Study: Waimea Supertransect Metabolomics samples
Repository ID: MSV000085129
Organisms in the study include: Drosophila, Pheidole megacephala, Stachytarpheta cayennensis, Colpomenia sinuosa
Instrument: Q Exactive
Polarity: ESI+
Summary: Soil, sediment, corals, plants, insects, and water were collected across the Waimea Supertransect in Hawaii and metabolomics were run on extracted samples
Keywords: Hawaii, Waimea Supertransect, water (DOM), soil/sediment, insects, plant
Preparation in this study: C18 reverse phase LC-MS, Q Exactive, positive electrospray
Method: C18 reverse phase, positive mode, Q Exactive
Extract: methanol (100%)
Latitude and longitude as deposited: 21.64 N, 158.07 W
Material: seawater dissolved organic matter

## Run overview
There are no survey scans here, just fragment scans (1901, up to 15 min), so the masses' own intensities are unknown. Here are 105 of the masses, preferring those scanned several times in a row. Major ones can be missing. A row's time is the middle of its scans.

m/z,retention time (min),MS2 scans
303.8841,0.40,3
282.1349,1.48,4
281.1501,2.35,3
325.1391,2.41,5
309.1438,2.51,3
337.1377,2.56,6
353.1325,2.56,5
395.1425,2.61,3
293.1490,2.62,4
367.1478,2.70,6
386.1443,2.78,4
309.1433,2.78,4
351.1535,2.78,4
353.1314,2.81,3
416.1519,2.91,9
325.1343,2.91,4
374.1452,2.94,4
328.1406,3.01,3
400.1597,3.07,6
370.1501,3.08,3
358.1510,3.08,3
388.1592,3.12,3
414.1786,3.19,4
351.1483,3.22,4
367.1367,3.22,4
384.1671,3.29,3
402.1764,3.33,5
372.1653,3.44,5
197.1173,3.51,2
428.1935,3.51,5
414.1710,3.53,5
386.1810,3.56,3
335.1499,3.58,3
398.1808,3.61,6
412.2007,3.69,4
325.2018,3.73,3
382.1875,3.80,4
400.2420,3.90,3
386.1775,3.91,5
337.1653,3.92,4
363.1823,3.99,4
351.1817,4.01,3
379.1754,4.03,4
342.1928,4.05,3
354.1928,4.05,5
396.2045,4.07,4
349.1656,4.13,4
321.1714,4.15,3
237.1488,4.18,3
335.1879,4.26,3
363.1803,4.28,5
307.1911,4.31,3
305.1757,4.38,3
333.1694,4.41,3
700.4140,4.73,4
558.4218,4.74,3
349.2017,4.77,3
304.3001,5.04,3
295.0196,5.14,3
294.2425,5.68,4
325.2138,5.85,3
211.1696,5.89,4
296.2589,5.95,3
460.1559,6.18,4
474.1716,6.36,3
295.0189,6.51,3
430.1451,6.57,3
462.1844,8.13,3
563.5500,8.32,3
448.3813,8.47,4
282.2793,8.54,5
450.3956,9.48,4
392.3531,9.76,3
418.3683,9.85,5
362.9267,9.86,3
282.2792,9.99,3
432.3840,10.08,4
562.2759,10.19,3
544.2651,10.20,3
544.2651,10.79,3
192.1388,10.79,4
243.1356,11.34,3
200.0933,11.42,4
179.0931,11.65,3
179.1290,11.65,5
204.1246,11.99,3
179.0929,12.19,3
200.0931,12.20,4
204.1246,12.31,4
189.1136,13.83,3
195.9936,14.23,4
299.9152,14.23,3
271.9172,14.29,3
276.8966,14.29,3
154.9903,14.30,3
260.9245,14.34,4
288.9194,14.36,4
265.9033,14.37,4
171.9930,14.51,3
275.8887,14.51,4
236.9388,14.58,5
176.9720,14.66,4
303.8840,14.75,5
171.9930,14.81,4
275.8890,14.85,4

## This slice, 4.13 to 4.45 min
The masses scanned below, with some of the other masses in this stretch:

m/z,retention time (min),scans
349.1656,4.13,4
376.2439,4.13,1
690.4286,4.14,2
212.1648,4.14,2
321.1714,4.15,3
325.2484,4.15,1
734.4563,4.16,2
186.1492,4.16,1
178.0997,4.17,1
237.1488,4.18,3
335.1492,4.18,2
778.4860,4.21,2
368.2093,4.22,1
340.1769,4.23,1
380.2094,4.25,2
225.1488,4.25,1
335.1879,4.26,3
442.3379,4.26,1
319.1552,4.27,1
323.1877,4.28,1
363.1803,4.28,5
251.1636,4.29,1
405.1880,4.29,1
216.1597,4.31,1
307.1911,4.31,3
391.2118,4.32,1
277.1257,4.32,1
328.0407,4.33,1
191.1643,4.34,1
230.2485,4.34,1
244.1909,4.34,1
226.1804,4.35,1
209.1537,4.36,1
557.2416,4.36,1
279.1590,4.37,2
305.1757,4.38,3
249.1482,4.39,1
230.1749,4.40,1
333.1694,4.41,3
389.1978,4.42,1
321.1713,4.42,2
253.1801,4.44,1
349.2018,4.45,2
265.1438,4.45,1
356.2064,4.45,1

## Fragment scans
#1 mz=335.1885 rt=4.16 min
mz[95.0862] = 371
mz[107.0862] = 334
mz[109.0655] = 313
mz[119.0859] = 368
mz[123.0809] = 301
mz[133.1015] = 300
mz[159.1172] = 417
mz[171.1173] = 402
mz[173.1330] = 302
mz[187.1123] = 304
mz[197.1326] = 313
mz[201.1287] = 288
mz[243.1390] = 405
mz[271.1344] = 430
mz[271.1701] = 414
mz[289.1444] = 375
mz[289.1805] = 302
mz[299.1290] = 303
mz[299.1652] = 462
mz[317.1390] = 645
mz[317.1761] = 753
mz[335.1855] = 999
Likely calcium adduct ion: CaC18H31O3+.

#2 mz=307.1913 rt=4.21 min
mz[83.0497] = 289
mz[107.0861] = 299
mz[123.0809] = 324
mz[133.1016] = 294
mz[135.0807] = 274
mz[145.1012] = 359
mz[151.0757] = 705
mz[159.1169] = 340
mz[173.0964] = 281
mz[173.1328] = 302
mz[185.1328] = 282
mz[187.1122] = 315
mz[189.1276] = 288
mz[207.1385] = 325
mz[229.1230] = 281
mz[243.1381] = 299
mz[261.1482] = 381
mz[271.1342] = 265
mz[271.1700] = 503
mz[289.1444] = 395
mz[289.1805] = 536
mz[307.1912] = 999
The ion is C18H27O4+.
Peak formulas, by exact mass: 307.1912 C18H27O4+ (precursor); 289.1805 C18H25O3+; 271.1700 C18H23O2+; 243.1381 C16H19O2+; 229.1230 C15H17O2+; 207.1385 C13H19O2+; 189.1276 C13H17O+; 187.1122 C13H15O+; 185.1328 C14H17+; 173.1328 C13H17+; 173.0964 C12H13O+; 159.1169 C12H15+; 151.0757 C9H11O2+; 145.1012 C11H13+; 135.0807 C9H11O+; 133.1016 C10H13+; 123.0809 C8H11O+; 107.0861 C8H11+; 83.0497 C5H7O+

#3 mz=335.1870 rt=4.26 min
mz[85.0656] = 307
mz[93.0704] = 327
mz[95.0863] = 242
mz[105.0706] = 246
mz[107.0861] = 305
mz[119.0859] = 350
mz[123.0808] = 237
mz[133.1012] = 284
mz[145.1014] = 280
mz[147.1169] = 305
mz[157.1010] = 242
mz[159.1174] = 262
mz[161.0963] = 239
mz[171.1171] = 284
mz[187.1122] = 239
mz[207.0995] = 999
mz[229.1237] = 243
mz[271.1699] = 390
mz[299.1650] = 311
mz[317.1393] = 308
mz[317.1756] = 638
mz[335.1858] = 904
The ion is C19H27O5+.
Peak formulas, by exact mass: 335.1858 C19H27O5+ (precursor); 317.1756 C19H25O4+; 299.1650 C19H23O3+; 271.1699 C18H23O2+; 229.1237 C15H17O2+; 187.1122 C13H15O+; 171.1171 C13H15+; 161.0963 C11H13O+; 159.1174 C12H15+; 157.1010 C12H13+; 147.1169 C11H15+; 145.1014 C11H13+; 133.1012 C10H13+; 123.0808 C8H11O+; 119.0859 C9H11+; 107.0861 C8H11+; 105.0706 C8H9+; 95.0863 C7H11+; 93.0704 C7H9+; 85.0656 C5H9O+

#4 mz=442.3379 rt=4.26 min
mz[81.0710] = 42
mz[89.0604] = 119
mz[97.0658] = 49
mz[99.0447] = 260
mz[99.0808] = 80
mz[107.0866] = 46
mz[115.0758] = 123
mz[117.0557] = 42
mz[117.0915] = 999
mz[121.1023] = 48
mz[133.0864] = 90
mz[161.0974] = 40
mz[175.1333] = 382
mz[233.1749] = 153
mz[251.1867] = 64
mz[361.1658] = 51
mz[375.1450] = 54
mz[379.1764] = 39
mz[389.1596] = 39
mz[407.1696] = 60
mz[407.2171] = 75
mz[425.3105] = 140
[M+NH4]+ of C21H44O8; best candidate, uncertain: PPG (7), CC(O)COC(C)COC(C)COC(C)COC(C)COC(C)COC(C)CO. Likely class: Organooxygen compounds.
Peak formulas, by exact mass: 251.1867 C12H27O5+; 233.1749 C12H25O4+; 175.1333 C9H19O3+; 161.0974 C11H13O+; 133.0864 C6H13O3+; 121.1023 C9H13+; 117.0915 C6H13O2+; 117.0557 C5H9O3+; 115.0758 C6H11O2+; 107.0866 C8H11+; 99.0808 C6H11O+; 99.0447 C5H7O2+; 97.0658 C6H9O+; 89.0604 C4H9O2+; 81.0710 C6H9+
Ranked candidates for C21H44O8 [M+NH4]+: PPG (7), CC(O)COC(C)COC(C)COC(C)COC(C)COC(C)COC(C)CO, p=63%; CC(O)COCC(C)OCC(C)OCC(C)OCC(C)OCC(C)OCC(C)O, p=4%; other, p=33%

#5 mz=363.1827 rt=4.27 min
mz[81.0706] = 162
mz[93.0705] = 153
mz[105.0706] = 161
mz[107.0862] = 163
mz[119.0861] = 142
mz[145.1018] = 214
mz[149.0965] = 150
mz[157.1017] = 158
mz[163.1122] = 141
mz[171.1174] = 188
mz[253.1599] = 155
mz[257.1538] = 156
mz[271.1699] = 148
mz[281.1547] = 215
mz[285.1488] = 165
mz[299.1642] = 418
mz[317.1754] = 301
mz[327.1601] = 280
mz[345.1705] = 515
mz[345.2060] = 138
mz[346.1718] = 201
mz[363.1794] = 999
By mass alone: 171.1174 C13H15+, 157.1017 C12H13+, 145.1018 C11H13+, 119.0861 C9H11+, 107.0862 C8H11+, 105.0706 C8H9+, 93.0705 C7H9+, 81.0706 C6H9+.

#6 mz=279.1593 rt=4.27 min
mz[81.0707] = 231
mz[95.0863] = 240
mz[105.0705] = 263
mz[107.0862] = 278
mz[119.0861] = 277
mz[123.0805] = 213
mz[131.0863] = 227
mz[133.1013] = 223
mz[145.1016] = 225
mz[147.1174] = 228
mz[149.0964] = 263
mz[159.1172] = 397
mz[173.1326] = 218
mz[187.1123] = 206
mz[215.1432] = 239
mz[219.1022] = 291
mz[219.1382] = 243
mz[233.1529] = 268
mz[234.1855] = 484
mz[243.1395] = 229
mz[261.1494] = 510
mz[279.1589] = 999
The ion is C16H23O4+.
Peak formulas, by exact mass: 279.1589 C16H23O4+ (precursor); 261.1494 C16H21O3+; 243.1395 C16H19O2+; 219.1382 C14H19O2+; 219.1022 C13H15O3+; 215.1432 C15H19O+; 187.1123 C13H15O+; 173.1326 C13H17+; 159.1172 C12H15+; 149.0964 C10H13O+; 147.1174 C11H15+; 145.1016 C11H13+; 133.1013 C10H13+; 131.0863 C10H11+; 123.0805 C8H11O+; 119.0861 C9H11+; 107.0862 C8H11+; 105.0705 C8H9+; 95.0863 C7H11+; 81.0707 C6H9+

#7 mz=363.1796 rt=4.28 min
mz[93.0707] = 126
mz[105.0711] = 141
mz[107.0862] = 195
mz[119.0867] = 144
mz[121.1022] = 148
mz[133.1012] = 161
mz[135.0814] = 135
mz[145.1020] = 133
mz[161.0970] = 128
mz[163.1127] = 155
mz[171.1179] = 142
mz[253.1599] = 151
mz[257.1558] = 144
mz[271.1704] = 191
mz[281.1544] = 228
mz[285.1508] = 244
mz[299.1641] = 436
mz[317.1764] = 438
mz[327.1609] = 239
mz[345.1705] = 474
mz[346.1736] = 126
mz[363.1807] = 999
The ion is C20H27O6+.
Peak formulas, by exact mass: 363.1807 C20H27O6+ (precursor); 345.1705 C20H25O5+; 327.1609 C20H23O4+; 317.1764 C19H25O4+; 299.1641 C19H23O3+; 285.1508 C18H21O3+; 281.1544 C19H21O2+; 271.1704 C18H23O2+; 257.1558 C17H21O2+; 253.1599 C18H21O+; 171.1179 C13H15+; 163.1127 C11H15O+; 161.0970 C11H13O+; 145.1020 C11H13+; 135.0814 C9H11O+; 133.1012 C10H13+; 121.1022 C9H13+; 119.0867 C9H11+; 107.0862 C8H11+; 105.0711 C8H9+; 93.0707 C7H9+

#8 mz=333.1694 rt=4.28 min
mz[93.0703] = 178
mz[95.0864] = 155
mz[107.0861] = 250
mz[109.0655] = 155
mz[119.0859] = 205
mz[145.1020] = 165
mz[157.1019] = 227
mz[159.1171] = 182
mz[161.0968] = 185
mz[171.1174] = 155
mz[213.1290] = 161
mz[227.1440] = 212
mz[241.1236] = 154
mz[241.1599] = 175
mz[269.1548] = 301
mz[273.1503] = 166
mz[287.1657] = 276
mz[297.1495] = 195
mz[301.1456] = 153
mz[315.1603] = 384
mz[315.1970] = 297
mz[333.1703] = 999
The ion is C19H25O5+.
Peak formulas, by exact mass: 333.1703 C19H25O5+ (precursor); 315.1603 C19H23O4+; 301.1456 C18H21O4+; 297.1495 C19H21O3+; 287.1657 C18H23O3+; 273.1503 C17H21O3+; 269.1548 C18H21O2+; 241.1599 C17H21O+; 241.1236 C16H17O2+; 227.1440 C16H19O+; 213.1290 C15H17O+; 171.1174 C13H15+; 161.0968 C11H13O+; 159.1171 C12H15+; 157.1019 C12H13+; 145.1020 C11H13+; 119.0859 C9H11+; 109.0655 C7H9O+; 107.0861 C8H11+; 95.0864 C7H11+; 93.0703 C7H9+

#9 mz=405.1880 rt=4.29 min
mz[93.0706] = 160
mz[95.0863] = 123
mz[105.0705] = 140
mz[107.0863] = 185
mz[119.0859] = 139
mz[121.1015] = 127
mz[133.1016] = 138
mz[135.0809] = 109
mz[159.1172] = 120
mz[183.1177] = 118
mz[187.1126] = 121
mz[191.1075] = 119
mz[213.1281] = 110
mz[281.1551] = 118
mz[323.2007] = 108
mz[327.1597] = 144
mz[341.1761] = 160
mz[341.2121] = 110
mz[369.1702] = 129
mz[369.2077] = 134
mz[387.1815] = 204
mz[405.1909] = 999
Tentative composition C20H30NaO7+. A better scan would help confirm this.
Peak formulas, by exact mass: 405.1909 C20H30NaO7+ (precursor); 327.1597 C20H23O4+; 281.1551 C19H21O2+; 213.1281 C15H17O+; 191.1075 C12H15O2+; 187.1126 C13H15O+; 183.1177 C14H15+; 159.1172 C12H15+; 135.0809 C9H11O+; 133.1016 C10H13+; 121.1015 C9H13+; 119.0859 C9H11+; 107.0863 C8H11+; 105.0705 C8H9+; 95.0863 C7H11+; 93.0706 C7H9+

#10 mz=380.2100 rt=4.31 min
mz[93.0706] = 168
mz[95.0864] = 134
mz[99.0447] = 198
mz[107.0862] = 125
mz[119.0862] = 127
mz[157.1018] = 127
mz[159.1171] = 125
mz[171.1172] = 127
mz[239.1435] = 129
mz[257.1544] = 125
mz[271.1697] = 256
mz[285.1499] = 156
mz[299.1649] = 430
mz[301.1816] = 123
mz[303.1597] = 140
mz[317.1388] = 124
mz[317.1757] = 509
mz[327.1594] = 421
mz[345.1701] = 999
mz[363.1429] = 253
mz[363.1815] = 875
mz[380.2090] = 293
By mass alone: 171.1172 C13H15+, 159.1171 C12H15+, 157.1018 C12H13+, 119.0862 C9H11+, 107.0862 C8H11+, 99.0447 C5H7O2+, 95.0864 C7H11+, 93.0706 C7H9+.

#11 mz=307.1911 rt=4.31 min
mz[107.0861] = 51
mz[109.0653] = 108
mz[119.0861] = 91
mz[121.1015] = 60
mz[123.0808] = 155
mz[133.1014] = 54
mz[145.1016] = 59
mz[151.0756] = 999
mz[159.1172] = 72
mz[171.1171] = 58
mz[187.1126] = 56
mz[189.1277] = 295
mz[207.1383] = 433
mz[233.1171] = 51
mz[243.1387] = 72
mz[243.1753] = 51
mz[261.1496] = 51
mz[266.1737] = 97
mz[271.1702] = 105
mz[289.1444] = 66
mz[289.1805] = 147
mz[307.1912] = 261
The ion is C18H27O4+.
Peak formulas, by exact mass: 307.1912 C18H27O4+ (precursor); 289.1805 C18H25O3+; 271.1702 C18H23O2+; 261.1496 C16H21O3+; 243.1753 C17H23O+; 243.1387 C16H19O2+; 233.1171 C14H17O3+; 207.1383 C13H19O2+; 189.1277 C13H17O+; 187.1126 C13H15O+; 171.1171 C13H15+; 159.1172 C12H15+; 151.0756 C9H11O2+; 145.1016 C11H13+; 133.1014 C10H13+; 123.0808 C8H11O+; 121.1015 C9H13+; 119.0861 C9H11+; 109.0653 C7H9O+; 107.0861 C8H11+

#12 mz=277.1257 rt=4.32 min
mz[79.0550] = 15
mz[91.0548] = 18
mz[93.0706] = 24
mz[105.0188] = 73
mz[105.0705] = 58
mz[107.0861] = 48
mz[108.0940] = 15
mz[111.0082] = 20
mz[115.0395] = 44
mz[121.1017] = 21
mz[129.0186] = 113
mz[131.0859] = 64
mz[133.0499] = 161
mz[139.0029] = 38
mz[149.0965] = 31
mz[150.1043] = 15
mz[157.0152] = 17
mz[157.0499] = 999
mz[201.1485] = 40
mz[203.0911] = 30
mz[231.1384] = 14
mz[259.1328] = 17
Ranked ion formulas (unconfirmed): C10H22NaO7+, score 0.14. By mass alone: 131.0859 C10H11+, 105.0705 C8H9+.

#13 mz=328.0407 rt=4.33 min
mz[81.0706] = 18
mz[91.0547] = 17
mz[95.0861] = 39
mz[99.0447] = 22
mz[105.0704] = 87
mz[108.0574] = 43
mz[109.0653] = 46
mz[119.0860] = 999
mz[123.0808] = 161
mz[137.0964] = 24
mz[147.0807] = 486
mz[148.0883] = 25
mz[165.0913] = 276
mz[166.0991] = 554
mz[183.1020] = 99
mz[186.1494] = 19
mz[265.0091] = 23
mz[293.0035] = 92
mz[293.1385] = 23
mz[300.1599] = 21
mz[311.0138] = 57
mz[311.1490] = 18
Ranked ion formulas (unconfirmed): C14H15ClNO4S+, score 0.33. By mass alone: 123.0808 C8H11O+, 119.0860 C9H11+, 105.0704 C8H9+.

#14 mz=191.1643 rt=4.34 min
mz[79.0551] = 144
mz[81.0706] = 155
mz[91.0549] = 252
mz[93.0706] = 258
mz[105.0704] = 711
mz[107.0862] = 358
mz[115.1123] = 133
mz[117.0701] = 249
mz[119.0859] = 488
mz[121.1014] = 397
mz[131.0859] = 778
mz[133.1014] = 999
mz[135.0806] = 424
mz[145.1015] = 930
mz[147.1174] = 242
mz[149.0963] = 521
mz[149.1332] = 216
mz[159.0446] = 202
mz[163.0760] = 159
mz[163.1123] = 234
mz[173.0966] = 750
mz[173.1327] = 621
Likely formula C10H22O3 ([M+H]+, ion C10H23O3+). Some main peaks are unassigned, so the spectrum may be mixed.

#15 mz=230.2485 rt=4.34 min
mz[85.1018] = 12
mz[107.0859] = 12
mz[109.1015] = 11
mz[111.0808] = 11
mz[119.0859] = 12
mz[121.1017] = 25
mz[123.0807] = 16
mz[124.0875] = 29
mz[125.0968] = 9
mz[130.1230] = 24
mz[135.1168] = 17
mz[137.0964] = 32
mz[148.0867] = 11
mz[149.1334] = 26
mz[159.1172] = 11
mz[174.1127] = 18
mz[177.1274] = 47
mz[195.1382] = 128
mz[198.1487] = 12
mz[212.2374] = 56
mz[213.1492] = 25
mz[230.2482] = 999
Tentative composition C14H32NO+.

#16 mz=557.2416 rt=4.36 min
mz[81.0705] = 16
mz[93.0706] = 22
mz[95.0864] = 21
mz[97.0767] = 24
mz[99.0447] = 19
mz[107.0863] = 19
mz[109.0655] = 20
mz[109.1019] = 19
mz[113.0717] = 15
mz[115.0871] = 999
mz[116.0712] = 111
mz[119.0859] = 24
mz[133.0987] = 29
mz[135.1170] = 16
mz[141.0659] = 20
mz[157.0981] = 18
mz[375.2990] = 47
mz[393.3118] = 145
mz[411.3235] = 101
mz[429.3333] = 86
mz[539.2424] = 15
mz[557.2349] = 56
By mass alone: 116.0712 C5H10NO2+, 115.0871 C5H11N2O+.

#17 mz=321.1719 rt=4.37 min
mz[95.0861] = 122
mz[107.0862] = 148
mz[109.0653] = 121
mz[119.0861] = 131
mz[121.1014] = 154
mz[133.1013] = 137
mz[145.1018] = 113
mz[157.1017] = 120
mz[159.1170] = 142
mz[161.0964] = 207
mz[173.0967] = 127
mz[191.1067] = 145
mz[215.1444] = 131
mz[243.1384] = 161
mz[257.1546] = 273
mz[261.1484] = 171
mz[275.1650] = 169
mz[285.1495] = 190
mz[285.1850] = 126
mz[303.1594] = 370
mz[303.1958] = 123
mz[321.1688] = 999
By mass alone: 159.1170 C12H15+, 157.1017 C12H13+, 145.1018 C11H13+, 133.1013 C10H13+, 121.1014 C9H13+, 119.0861 C9H11+, 109.0653 C7H9O+, 107.0862 C8H11+, 95.0861 C7H11+.

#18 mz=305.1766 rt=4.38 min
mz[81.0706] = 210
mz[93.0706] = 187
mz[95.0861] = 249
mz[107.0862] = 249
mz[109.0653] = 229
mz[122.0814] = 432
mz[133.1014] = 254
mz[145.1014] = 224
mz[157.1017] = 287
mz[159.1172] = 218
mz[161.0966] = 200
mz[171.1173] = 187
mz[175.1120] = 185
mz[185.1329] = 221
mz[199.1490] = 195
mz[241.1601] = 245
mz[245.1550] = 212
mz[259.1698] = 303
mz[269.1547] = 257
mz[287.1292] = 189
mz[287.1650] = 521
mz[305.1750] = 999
The ion is C18H25O4+.
Peak formulas, by exact mass: 305.1750 C18H25O4+ (precursor); 287.1650 C18H23O3+; 269.1547 C18H21O2+; 259.1698 C17H23O2+; 245.1550 C16H21O2+; 241.1601 C17H21O+; 199.1490 C15H19+; 185.1329 C14H17+; 175.1120 C12H15O+; 171.1173 C13H15+; 161.0966 C11H13O+; 159.1172 C12H15+; 157.1017 C12H13+; 145.1014 C11H13+; 133.1014 C10H13+; 109.0653 C7H9O+; 107.0862 C8H11+; 95.0861 C7H11+; 93.0706 C7H9+; 81.0706 C6H9+

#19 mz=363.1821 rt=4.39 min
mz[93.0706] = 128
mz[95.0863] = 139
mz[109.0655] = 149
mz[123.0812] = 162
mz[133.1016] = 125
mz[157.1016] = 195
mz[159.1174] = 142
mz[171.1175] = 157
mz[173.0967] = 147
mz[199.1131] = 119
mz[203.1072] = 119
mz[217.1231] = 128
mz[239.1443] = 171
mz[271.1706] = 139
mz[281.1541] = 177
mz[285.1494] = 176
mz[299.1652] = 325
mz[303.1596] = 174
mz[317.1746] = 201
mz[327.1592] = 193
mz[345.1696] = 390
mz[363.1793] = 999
By mass alone: 171.1175 C13H15+, 159.1174 C12H15+, 157.1016 C12H13+, 133.1016 C10H13+, 123.0812 C8H11O+, 109.0655 C7H9O+, 95.0863 C7H11+, 93.0706 C7H9+.

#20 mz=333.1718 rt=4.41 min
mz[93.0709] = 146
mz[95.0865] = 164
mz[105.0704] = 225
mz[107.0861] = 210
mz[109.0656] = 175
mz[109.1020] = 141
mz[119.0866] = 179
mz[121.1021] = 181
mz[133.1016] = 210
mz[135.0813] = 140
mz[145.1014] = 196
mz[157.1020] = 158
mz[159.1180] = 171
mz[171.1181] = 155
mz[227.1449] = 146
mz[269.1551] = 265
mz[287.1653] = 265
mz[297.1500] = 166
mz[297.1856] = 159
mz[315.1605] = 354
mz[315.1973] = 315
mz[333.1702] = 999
The ion is C19H25O5+.
Peak formulas, by exact mass: 333.1702 C19H25O5+ (precursor); 315.1605 C19H23O4+; 297.1500 C19H21O3+; 287.1653 C18H23O3+; 269.1551 C18H21O2+; 227.1449 C16H19O+; 171.1181 C13H15+; 159.1180 C12H15+; 157.1020 C12H13+; 145.1014 C11H13+; 135.0813 C9H11O+; 133.1016 C10H13+; 121.1021 C9H13+; 119.0866 C9H11+; 109.1020 C8H13+; 109.0656 C7H9O+; 107.0861 C8H11+; 105.0704 C8H9+; 95.0865 C7H11+; 93.0709 C7H9+

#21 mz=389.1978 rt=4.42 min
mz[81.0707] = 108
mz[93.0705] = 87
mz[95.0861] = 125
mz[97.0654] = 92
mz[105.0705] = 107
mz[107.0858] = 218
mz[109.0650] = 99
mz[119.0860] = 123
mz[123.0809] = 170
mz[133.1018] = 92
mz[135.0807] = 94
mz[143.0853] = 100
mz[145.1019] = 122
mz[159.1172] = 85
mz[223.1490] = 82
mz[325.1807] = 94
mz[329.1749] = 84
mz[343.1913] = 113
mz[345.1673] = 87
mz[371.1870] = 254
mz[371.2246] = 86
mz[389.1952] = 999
Tentative composition C22H29O6+.
Peak formulas, by exact mass: 389.1952 C22H29O6+ (precursor); 371.1870 C22H27O5+; 343.1913 C21H27O4+; 329.1749 C20H25O4+; 325.1807 C21H25O3+; 223.1490 C17H19+; 159.1172 C12H15+; 145.1019 C11H13+; 143.0853 C11H11+; 135.0807 C9H11O+; 133.1018 C10H13+; 123.0809 C8H11O+; 119.0860 C9H11+; 109.0650 C7H9O+; 107.0858 C8H11+; 105.0705 C8H9+; 97.0654 C6H9O+; 95.0861 C7H11+; 93.0705 C7H9+; 81.0707 C6H9+

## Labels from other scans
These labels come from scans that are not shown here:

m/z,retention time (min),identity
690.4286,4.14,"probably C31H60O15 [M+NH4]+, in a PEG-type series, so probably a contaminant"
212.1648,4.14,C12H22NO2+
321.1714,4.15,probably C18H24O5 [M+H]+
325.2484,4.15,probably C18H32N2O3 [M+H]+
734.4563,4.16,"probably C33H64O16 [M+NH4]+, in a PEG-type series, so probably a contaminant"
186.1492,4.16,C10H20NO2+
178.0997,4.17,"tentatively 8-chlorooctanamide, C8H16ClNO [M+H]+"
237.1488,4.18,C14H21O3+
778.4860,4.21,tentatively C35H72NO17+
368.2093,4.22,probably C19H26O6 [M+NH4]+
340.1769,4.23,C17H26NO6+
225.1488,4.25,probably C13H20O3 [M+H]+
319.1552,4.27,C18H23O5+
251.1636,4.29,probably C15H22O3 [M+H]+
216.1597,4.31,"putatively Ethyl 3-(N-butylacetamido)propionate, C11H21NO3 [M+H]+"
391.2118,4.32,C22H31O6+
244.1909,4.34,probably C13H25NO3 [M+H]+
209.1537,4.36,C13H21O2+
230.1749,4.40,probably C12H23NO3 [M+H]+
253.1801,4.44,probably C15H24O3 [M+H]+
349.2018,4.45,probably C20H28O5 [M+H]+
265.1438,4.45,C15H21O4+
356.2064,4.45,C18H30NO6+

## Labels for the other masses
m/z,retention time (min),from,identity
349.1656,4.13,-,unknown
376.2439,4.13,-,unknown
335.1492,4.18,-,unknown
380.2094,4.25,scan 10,unknown
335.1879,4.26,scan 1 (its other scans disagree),probably a calcium adduct ion
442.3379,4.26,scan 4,"tentatively PPG (7), C21H44O8 [M+NH4]+, usually a lab contaminant"
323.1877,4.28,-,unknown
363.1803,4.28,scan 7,C20H27O6+
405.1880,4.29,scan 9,tentatively C20H30NaO7+
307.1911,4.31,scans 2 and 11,C18H27O4+
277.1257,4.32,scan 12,unknown
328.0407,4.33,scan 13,unknown
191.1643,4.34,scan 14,probably C10H22O3 [M+H]+ (the spectrum may be mixed)
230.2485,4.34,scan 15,tentatively C14H32NO+
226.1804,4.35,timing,probably [M+H-H2O]+ of the molecule that gives 244.1909 (C13H25NO3)
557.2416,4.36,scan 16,unknown
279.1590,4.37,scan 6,C16H23O4+
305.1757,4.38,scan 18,C18H25O4+
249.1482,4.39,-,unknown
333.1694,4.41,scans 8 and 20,C19H25O5+
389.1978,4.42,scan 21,tentatively C22H29O6+
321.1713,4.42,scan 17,unknown

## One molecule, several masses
- At 4.34 min, 2 masses probably come from one molecule, C13H25NO3: 244.1909 [M+H]+ and 226.1804 [M+H-H2O]+.